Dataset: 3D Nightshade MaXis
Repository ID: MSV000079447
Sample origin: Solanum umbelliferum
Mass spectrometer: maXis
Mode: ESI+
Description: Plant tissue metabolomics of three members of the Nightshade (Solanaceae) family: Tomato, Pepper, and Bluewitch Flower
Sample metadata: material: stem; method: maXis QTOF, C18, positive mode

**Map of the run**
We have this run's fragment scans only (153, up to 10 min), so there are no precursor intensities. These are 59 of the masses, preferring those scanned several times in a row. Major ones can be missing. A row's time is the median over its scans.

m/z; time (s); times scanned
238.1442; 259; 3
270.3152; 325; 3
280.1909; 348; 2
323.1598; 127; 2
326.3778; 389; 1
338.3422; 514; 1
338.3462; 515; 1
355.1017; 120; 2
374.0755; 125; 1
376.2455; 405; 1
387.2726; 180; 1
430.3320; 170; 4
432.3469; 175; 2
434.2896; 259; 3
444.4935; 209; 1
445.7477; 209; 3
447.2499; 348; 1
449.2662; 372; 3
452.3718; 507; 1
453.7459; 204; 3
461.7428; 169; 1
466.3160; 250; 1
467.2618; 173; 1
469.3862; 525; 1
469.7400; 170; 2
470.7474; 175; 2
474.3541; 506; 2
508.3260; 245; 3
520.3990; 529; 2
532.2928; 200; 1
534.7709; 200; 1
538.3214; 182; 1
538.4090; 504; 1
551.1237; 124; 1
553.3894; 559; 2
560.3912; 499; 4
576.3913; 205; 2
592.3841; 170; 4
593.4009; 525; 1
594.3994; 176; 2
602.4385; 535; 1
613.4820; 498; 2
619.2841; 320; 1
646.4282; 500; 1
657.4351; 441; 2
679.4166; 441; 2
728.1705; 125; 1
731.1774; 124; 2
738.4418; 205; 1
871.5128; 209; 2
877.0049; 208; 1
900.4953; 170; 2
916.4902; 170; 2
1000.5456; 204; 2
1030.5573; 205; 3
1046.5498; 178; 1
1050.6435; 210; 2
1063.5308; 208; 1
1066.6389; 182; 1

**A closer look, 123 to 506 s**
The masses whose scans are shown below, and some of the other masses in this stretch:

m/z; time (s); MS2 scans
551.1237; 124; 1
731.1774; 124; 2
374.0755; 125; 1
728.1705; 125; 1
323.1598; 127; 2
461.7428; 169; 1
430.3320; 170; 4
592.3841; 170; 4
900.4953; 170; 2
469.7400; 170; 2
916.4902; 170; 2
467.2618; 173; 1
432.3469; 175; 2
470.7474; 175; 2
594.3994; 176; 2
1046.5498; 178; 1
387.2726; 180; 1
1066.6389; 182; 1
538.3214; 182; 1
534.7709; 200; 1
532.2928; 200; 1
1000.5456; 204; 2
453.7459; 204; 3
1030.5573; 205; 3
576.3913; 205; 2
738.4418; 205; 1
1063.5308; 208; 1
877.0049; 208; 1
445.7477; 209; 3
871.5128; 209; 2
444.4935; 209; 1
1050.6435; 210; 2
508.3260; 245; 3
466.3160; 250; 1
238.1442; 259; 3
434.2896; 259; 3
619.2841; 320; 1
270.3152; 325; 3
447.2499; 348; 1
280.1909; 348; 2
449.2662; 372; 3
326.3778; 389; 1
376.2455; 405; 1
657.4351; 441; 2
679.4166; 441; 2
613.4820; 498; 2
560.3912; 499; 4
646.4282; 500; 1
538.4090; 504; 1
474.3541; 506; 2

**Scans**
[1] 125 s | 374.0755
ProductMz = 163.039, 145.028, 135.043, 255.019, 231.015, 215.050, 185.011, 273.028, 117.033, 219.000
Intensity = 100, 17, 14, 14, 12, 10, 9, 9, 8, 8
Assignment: Unassigned.

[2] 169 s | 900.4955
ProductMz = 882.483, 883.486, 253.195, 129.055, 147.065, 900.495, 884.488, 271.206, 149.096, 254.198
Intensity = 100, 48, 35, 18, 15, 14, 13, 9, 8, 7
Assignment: [M+H]+ of C45H73NO17; a weak lead is CC1CNC2(OC3CC4C5CC=C6CC(OC7OC(CO)C(O)C(OC8OC(CO)C(O)C(O)C8O)C7OC7OC(C)C(O)C(O)C7O)CCC6(C)C5CCC4(C)C3C2C)C(O)C1 or something close to it.
Fragment ions:
  m/z 900.495 precursor
  m/z 882.483 C45H72NO16+ loss of H2O
  m/z 271.206 C19H27O+
  m/z 253.195 C19H25+
  m/z 149.096 C10H13O+
  m/z 147.065 C6H11O4+
  m/z 129.055 C6H9O3+

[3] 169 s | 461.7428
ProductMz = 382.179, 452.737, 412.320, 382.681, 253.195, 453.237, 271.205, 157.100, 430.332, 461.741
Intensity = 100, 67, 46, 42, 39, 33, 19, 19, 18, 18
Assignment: Not annotated.

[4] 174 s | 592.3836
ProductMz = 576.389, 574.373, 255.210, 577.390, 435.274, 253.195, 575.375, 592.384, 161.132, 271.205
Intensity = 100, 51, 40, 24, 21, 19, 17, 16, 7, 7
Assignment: Ion C33H54NO8+, likely [M+H]+ of C33H53NO8; structure open.

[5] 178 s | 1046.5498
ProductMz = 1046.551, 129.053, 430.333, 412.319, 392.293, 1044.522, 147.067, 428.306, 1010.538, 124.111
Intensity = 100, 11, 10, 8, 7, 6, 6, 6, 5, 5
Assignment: Ion C51H84NO21+, likely [M+H]+ of C51H83NO21; structure open.
Fragment ions:
  m/z 1046.551 precursor
  m/z 1010.538 C51H80NO19+ loss of 2 H2O
  m/z 430.333 C27H44NO3+
  m/z 412.319 C27H42NO2+
  m/z 392.293 C27H38NO+
  m/z 129.053 C6H9O3+
  m/z 124.111 C8H14N+
Candidates for C51H83NO21 [M+H]+, with the chance of each:
  Solaradixine, CC1CCC2(NC1)OC1CC3C4CC=C5CC(OC6OC(CO)C(O)C(OC7OC(CO)C(O)C(O)C7OC7OC(CO)C(O)C(O)C7O)C6OC6OC(C)C(O)C(O)C6O)CCC5(C)C4CCC3(C)C1C2C (0.22)
  CC1CNC2(OC3CC4C5CC=C6CC(OC7OC(CO)C(O)C(OC8OC(CO)CC(O)C8OC8OC(CO)C(O)C(O)C8O)C7OC7OC(C)C(O)C(O)C7O)CCC6(C)C5CCC4(C)C3C2C)C(O)C1 (in silico) (0.03)
  other (0.75)

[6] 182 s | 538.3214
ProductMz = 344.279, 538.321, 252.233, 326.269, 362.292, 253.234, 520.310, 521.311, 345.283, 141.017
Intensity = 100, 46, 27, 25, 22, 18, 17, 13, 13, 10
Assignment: Tentative composition C25H48NO11+.
Fragment ions:
  m/z 538.321 precursor
  m/z 520.310 C25H46NO10+ loss of H2O
  m/z 362.292 C19H40NO5+ loss of C6H8O6
  m/z 344.279 C19H38NO4+ loss of C6H10O7
  m/z 326.269 C19H36NO3+
  m/z 252.233 C16H30NO+
  m/z 141.017 C6H5O4+

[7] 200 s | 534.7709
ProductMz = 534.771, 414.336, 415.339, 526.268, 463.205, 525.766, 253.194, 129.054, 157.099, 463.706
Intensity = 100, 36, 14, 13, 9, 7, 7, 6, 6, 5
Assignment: Unknown.

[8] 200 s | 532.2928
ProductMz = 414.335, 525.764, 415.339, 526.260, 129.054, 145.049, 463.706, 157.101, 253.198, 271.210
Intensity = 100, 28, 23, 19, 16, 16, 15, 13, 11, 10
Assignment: Low-mass fragments fit 157.101 C12H13+. Formula candidates: C26H46NO8S+, score 0.11.

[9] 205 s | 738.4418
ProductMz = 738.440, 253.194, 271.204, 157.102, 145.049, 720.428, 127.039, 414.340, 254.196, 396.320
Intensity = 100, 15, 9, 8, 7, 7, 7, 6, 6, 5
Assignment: [M+H]+ of C39H63NO12; a weak lead is CC1CCC2(NC1)OC1CC3C4CC=C5CC(OC6OC(CO)C(O)C(OC7OC(CO)C(O)C(O)C7O)C6O)CCC5(C)C4CCC3(C)C1C2C or something close to it.
Fragment ions:
  m/z 738.440 precursor
  m/z 720.428 C39H62NO11+ loss of H2O
  m/z 271.204 C19H27O+
  m/z 253.194 C19H25+
  m/z 157.102 C12H13+
  m/z 145.049 C6H9O4+
  m/z 127.039 C6H7O3+
Candidates for C39H63NO12 [M+H]+, with the chance of each:
  CC1CCC2(NC1)OC1CC3C4CC=C5CC(OC6OC(CO)C(O)C(OC7OC(CO)C(O)C(O)C7O)C6O)CCC5(C)C4CCC3(C)C1C2C (0.21)
  CC1CCC2(NC1)OC1CC3C4CC=C5CC(OC6OC(CO)C(OC7OC(CO)C(O)C(O)C7O)C(O)C6O)CCC5(C)C4CCC3(C)C1C2C (in silico) (0.07)
  other (0.72)

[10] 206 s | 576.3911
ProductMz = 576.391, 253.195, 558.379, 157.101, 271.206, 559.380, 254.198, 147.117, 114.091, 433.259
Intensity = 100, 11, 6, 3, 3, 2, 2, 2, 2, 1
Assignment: [M+H]+ of C33H53NO7; a weak lead is 3beta-{O-glucopyranosyloxy}-22alphaN-spirosol-5-ene, CC1CCC2(NC1)OC1CC3C4CC=C5CC(OC6OC(CO)C(O)C(O)C6O)CCC5(C)C4CCC3(C)C1C2C or something close to it.
Fragment ions:
  m/z 576.391 precursor
  m/z 558.379 C33H52NO6+ loss of H2O
  m/z 433.259 C25H37O6+ loss of C8H17NO
  m/z 271.206 C19H27O+
  m/z 253.195 C19H25+
  m/z 157.101 C12H13+
  m/z 147.117 C11H15+
  m/z 114.091 C6H12NO+

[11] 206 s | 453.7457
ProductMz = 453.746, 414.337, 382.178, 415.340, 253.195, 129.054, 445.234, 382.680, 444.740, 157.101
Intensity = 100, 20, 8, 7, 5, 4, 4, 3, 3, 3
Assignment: Low-mass fragments fit 157.101 C12H13+.

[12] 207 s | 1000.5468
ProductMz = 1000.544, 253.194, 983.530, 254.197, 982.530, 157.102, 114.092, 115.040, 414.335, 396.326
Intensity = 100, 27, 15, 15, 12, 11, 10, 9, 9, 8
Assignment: [M+H]+ of C50H81NO19; a weak lead is CC1CCC2(NC1)OC1CC3C4CC=C5CC(OC6OC(CO)C(OC7OC(C)C(O)C(O)C7OC7OCC(O)C(O)C7O)C(O)C6OC6OC(C)C(O)C(O)C6O)CCC5(C)C4CCC3(C)C1C2C or something close to it. Class: Steroids and steroid derivatives.
Fragment ions:
  m/z 1000.544 precursor
  m/z 982.530 C50H80NO18+ loss of H2O
  m/z 414.335 C27H44NO2+
  m/z 396.326 C27H42NO+
  m/z 253.194 C19H25+
  m/z 157.102 C12H13+
  m/z 115.040 C5H7O3+
  m/z 114.092 C6H12NO+
Candidates for C50H81NO19 [M+H]+, with the chance of each:
  CC1CCC2(NC1)OC1CC3C4CC=C5CC(OC6OC(CO)C(OC7OC(C)C(O)C(O)C7OC7OCC(O)C(O)C7O)C(O)C6OC6OC(C)C(O)C(O)C6O)CCC5(C)C4CCC3(C)C1C2C (0.10)
  CC1CCC2(NC1)OC1CC3C4CC=C5CC(OC6OC(CO)C(OC7OC(C)C(O)C(O)C7O)C(OC7OCC(O)C(O)C7O)C6OC6OC(C)C(O)C(O)C6O)CCC5(C)C4CCC3(C)C1C2C (0.04)
  other (0.86)

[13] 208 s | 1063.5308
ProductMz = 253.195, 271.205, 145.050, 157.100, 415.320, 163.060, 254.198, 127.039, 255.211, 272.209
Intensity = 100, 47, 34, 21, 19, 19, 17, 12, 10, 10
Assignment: [M+H-H2O]+ of C51H84O24; a weak lead is CC(CCC1(O)OC2CC3C4CC=C5CC(OC6OC(CO)C(OC7OC(CO)C(O)C(O)C7OC7OC(CO)C(O)C(O)C7O)C(O)C6O)CCC5(C)C4CCC3(C)C2C1C)COC1OC(CO)C(O)C(O)C1O or something close to it. Class: Steroids and steroid derivatives.
Fragment ions:
  m/z 415.320 C27H43O3+
  m/z 271.205 C19H27O+
  m/z 255.211 C19H27+
  m/z 253.195 C19H25+
  m/z 163.060 C6H11O5+
  m/z 157.100 C12H13+
  m/z 145.050 C6H9O4+
  m/z 127.039 C6H7O3+

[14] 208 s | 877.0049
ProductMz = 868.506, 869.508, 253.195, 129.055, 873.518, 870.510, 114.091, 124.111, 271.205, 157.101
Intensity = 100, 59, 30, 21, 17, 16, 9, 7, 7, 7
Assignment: Low-mass fragments fit 157.101 C12H13+.

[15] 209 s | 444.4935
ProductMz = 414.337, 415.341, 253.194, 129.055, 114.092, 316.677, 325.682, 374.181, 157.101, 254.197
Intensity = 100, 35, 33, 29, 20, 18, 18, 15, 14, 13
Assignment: Low-mass fragments fit 114.092 C6H12NO+.

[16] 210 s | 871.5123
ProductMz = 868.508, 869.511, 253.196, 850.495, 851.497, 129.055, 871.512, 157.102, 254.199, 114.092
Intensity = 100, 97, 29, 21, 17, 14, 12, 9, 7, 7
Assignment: Low-mass fragments fit 157.102 C12H13+.

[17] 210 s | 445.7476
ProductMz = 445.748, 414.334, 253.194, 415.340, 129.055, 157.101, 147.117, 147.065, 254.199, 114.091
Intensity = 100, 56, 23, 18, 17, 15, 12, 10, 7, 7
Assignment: Low-mass fragments fit 157.101 C12H13+, 147.117 C11H15+.

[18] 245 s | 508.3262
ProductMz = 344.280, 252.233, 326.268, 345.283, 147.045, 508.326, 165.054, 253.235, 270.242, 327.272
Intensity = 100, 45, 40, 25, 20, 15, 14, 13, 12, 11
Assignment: Tentative composition C28H46NO7+.
Fragment ions:
  m/z 508.326 precursor
  m/z 344.280 C19H38NO4+ loss of C9H8O3
  m/z 326.268 C19H36NO3+ loss of C9H10O4
  m/z 270.242 C16H32NO2+
  m/z 252.233 C16H30NO+
  m/z 165.054 C9H9O3+
  m/z 147.045 C9H7O2+

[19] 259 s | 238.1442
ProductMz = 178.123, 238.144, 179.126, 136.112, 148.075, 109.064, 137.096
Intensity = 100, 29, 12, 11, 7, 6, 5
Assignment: Ion C13H20NO3+, likely [M+H]+ of C13H19NO3; structure open.
Fragment ions:
  m/z 238.144 precursor
  m/z 178.123 C11H16NO+ loss of C2H4O2
  m/z 148.075 C9H10NO+ loss of C4H10O2
  m/z 137.096 C9H13O+ loss of C4H7NO2
  m/z 136.112 C9H14N+ loss of C4H6O3
  m/z 109.064 C7H9O+ loss of C6H11NO2

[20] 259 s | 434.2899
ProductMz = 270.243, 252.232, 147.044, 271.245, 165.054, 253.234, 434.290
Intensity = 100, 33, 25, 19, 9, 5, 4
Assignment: Tentative composition C25H40NO5+.
Fragment ions:
  m/z 434.290 precursor
  m/z 270.243 C16H32NO2+ loss of C9H8O3
  m/z 252.232 C16H30NO+ loss of C9H10O4
  m/z 165.054 C9H9O3+
  m/z 147.044 C9H7O2+

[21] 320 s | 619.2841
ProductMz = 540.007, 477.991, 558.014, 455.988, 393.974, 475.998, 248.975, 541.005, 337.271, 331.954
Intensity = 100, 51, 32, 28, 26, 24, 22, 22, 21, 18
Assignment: Ion formula C27H49NaO12P+; adduct and structure open. A better scan would help confirm this. Some main peaks are unassigned, so the spectrum may be mixed.

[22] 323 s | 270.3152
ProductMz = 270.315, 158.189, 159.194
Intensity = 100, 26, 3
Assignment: Tentative composition C18H40N+. Class: Organonitrogen compounds.
Fragment ions:
  m/z 270.315 precursor
  m/z 158.189 C10H24N+ loss of C8H16

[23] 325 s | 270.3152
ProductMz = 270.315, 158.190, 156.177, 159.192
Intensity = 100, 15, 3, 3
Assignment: [M]+ of C18H40N, probably Dimethyldioctylammonium, CCCCCCCC[N+](C)(C)CCCCCCCC.
Fragment ions:
  m/z 270.315 precursor
  m/z 158.190 C10H24N+ loss of C8H16
Candidates for C18H40N [M]+, with the chance of each:
  Dimethyldioctylammonium, CCCCCCCC[N+](C)(C)CCCCCCCC (0.83)
  other (0.17)

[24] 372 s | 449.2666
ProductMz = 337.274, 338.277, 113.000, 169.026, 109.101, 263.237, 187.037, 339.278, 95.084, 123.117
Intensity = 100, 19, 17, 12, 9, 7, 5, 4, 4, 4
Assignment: [M+H]+ of C22H41O7P; a weak lead is CCCCCC=CCC=CCCCCCCCC(=O)OCC(O)COP(=O)(O)OC or something close to it.
Fragment ions:
  m/z 337.274 C21H37O3+ loss of CH5O4P
  m/z 263.237 C18H31O+ loss of C4H11O6P
  m/z 187.037 C4H12O6P+
  m/z 169.026 C4H10O5P+
  m/z 113.000 CH6O4P+
  m/z 109.101 C8H13+

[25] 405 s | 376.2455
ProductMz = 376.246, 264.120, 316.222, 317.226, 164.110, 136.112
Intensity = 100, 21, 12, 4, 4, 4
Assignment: Tentative composition C20H35NNaO4+.
Fragment ions:
  m/z 376.246 precursor
  m/z 316.222 C18H31NNaO2+ loss of C2H4O2
  m/z 264.120 C12H19NNaO4+ loss of C8H16
  m/z 136.112 C9H14N+

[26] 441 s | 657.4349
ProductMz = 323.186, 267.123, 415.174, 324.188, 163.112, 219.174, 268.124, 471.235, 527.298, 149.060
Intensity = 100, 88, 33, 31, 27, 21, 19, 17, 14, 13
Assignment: Tentatively CC(C)(C)c1cc(CCC(=O)OCC(CO)(CO)COC(=O)CCc2cc(C(C)(C)C)c(O)c(C(C)(C)C)c2)cc(C(C)(C)C)c1O (C39H60O8, [M+H]+). Class: Benzene and substituted derivatives.
Fragment ions:
  m/z 527.298 C31H43O7+ loss of C8H18O
  m/z 471.235 C27H35O7+ loss of C12H26O
  m/z 415.174 C23H27O7+
  m/z 323.186 C18H27O5+
  m/z 267.123 C14H19O5+
  m/z 219.174 C15H23O+
  m/z 163.112 C11H15O+
  m/z 149.060 C9H9O2+
Candidates for C39H60O8 [M+H]+, with the chance of each:
  CC(C)(C)c1cc(CCC(=O)OCC(CO)(CO)COC(=O)CCc2cc(C(C)(C)C)c(O)c(C(C)(C)C)c2)cc(C(C)(C)C)c1O (0.65)
  CC(C)(C)c1cc(CCC(=O)OCC(C)(COC(=O)CCc2cc(C(C)(C)C)c(O)c(C(C)(C)C)c2)C(O)O)cc(C(C)(C)C)c1O (0.07)
  other (0.28)

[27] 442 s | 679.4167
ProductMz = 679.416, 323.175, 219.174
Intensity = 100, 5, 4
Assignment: Elutes with scan 26, and the two masses fit one molecule, C39H60O8, as [M+H]+ there and [M+Na]+ here. The ion is then C39H60NaO8+.
Fragment ions:
  m/z 679.416 precursor
  m/z 219.174 C15H23O+
Candidates for C39H60O8 [M+Na]+, with the chance of each:
  CC(C)(C)c1cc(CCC(=O)OCC(CO)(CO)COC(=O)CCc2cc(C(C)(C)C)c(O)c(C(C)(C)C)c2)cc(C(C)(C)C)c1O (0.37)
  other (0.63)

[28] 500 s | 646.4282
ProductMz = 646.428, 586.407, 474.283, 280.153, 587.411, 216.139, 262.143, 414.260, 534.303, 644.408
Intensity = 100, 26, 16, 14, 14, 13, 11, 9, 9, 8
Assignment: Tentative composition C35H61NNaO8+.
Fragment ions:
  m/z 646.428 precursor
  m/z 586.407 C33H57NNaO6+ loss of C2H4O2
  m/z 534.303 C27H45NNaO8+ loss of C8H16
  m/z 474.283 C25H41NNaO6+ loss of C10H20O2
  m/z 414.260 C23H37NNaO4+
  m/z 216.139 C14H18NO+

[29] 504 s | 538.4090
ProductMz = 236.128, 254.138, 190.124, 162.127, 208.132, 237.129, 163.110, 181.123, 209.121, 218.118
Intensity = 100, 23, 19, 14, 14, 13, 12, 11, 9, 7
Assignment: Tentative composition C31H56NO6+.
Fragment ions:
  m/z 254.138 C13H20NO4+
  m/z 236.128 C13H18NO3+
  m/z 218.118 C13H16NO2+
  m/z 208.132 C12H18NO2+
  m/z 181.123 C11H17O2+
  m/z 162.127 C11H16N+

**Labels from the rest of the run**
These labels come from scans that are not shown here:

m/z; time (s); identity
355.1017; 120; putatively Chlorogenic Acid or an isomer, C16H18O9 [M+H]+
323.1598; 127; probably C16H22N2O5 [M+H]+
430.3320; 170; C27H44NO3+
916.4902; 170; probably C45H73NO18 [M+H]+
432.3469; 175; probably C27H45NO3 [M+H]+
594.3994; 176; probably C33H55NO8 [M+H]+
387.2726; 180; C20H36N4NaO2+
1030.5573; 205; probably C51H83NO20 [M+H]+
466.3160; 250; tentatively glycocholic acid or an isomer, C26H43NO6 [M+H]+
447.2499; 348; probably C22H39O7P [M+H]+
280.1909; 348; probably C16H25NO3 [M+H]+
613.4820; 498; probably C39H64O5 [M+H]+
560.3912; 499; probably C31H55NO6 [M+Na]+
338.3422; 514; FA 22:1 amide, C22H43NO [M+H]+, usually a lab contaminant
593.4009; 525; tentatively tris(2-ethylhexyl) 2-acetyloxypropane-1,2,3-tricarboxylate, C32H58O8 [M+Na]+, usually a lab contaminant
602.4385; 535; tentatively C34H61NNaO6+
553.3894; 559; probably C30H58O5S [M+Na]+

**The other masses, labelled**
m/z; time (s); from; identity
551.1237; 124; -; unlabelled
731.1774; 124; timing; probably [2M+Na]+ of the molecule that gives 355.1017 (putatively Chlorogenic Acid or an isomer)
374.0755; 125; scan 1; unlabelled
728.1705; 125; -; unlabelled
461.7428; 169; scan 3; unlabelled
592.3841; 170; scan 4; probably C33H53NO8 [M+H]+
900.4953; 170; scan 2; tentatively CC1CNC2(OC3CC4C5CC=C6CC(OC7OC(CO)C(O)C(OC8OC(CO)C(O)C(O)C8O)C7OC7OC(C)C(O)C(O)C7O)CCC6(C)C5CCC4(C)C3C2C)C(O)C1 or an isomer, C45H73NO17 [M+H]+
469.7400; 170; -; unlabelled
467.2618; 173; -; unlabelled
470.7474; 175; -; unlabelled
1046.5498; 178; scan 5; probably C51H83NO21 [M+H]+
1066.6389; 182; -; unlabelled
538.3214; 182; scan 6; tentatively C25H48NO11+
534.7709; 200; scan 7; unlabelled
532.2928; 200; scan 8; unlabelled
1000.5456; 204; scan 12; tentatively CC1CCC2(NC1)OC1CC3C4CC=C5CC(OC6OC(CO)C(OC7OC(C)C(O)C(O)C7OC7OCC(O)C(O)C7O)C(O)C6OC6OC(C)C(O)C(O)C6O)CCC5(C)C4CCC3(C)C1C2C or an isomer, C50H81NO19 [M+H]+
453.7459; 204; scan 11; unlabelled
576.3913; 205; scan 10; tentatively 3beta-{O-glucopyranosyloxy}-22alphaN-spirosol-5-ene or an isomer, C33H53NO7 [M+H]+
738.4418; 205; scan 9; tentatively CC1CCC2(NC1)OC1CC3C4CC=C5CC(OC6OC(CO)C(O)C(OC7OC(CO)C(O)C(O)C7O)C6O)CCC5(C)C4CCC3(C)C1C2C or an isomer, C39H63NO12 [M+H]+
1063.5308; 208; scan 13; tentatively CC(CCC1(O)OC2CC3C4CC=C5CC(OC6OC(CO)C(OC7OC(CO)C(O)C(O)C7OC7OC(CO)C(O)C(O)C7O)C(O)C6O)CCC5(C)C4CCC3(C)C2C1C)COC1OC(CO)C(O)C(O)C1O or an isomer, C51H84O24 [M+H-H2O]+
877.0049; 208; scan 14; unlabelled
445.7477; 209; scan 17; unlabelled
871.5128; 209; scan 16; unlabelled
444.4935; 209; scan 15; unlabelled
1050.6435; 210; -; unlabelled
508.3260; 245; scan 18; tentatively C28H46NO7+
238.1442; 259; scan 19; probably C13H19NO3 [M+H]+
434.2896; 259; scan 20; tentatively C25H40NO5+
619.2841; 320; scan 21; probably C27H49NaO12P+ (the spectrum may be mixed)
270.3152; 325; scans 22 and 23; likely Dimethyldioctylammonium, C18H40N [M]+, usually a lab contaminant
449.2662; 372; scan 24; tentatively CCCCCC=CCC=CCCCCCCCC(=O)OCC(O)COP(=O)(O)OC or an isomer, C22H41O7P [M+H]+
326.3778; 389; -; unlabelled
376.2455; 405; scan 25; tentatively C20H35NNaO4+
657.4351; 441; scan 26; tentatively CC(C)(C)c1cc(CCC(=O)OCC(CO)(CO)COC(=O)CCc2cc(C(C)(C)C)c(O)c(C(C)(C)C)c2)cc(C(C)(C)C)c1O, C39H60O8 [M+H]+, usually a lab contaminant
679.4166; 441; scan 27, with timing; probably [M+Na]+ of the molecule that gives 657.4351 (C39H60O8), usually a lab contaminant
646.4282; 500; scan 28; tentatively C35H61NNaO8+
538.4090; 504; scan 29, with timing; probably [M+H]+ of the molecule that gives 560.3912 (C31H55NO6)
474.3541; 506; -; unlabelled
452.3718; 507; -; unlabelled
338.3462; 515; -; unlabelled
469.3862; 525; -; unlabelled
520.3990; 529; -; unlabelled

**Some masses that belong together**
- At 120 s, 2 masses probably come from one molecule, putatively Chlorogenic Acid or an isomer (C16H18O9): 355.1017 [M+H]+ and 731.1774 [2M+Na]+.
- At 441 s, 2 masses probably come from one molecule, tentatively CC(C)(C)c1cc(CCC(=O)OCC(CO)(CO)COC(=O)CCc2cc(C(C)(C)C)c(O)c(C(C)(C)C)c2)cc(C(C)(C)C)c1O (C39H60O8), usually a lab contaminant: 657.4351 [M+H]+ and 679.4166 [M+Na]+.
- At 499 s, 2 masses probably come from one molecule, C31H55NO6: 560.3912 [M+Na]+ and 538.4090 [M+H]+.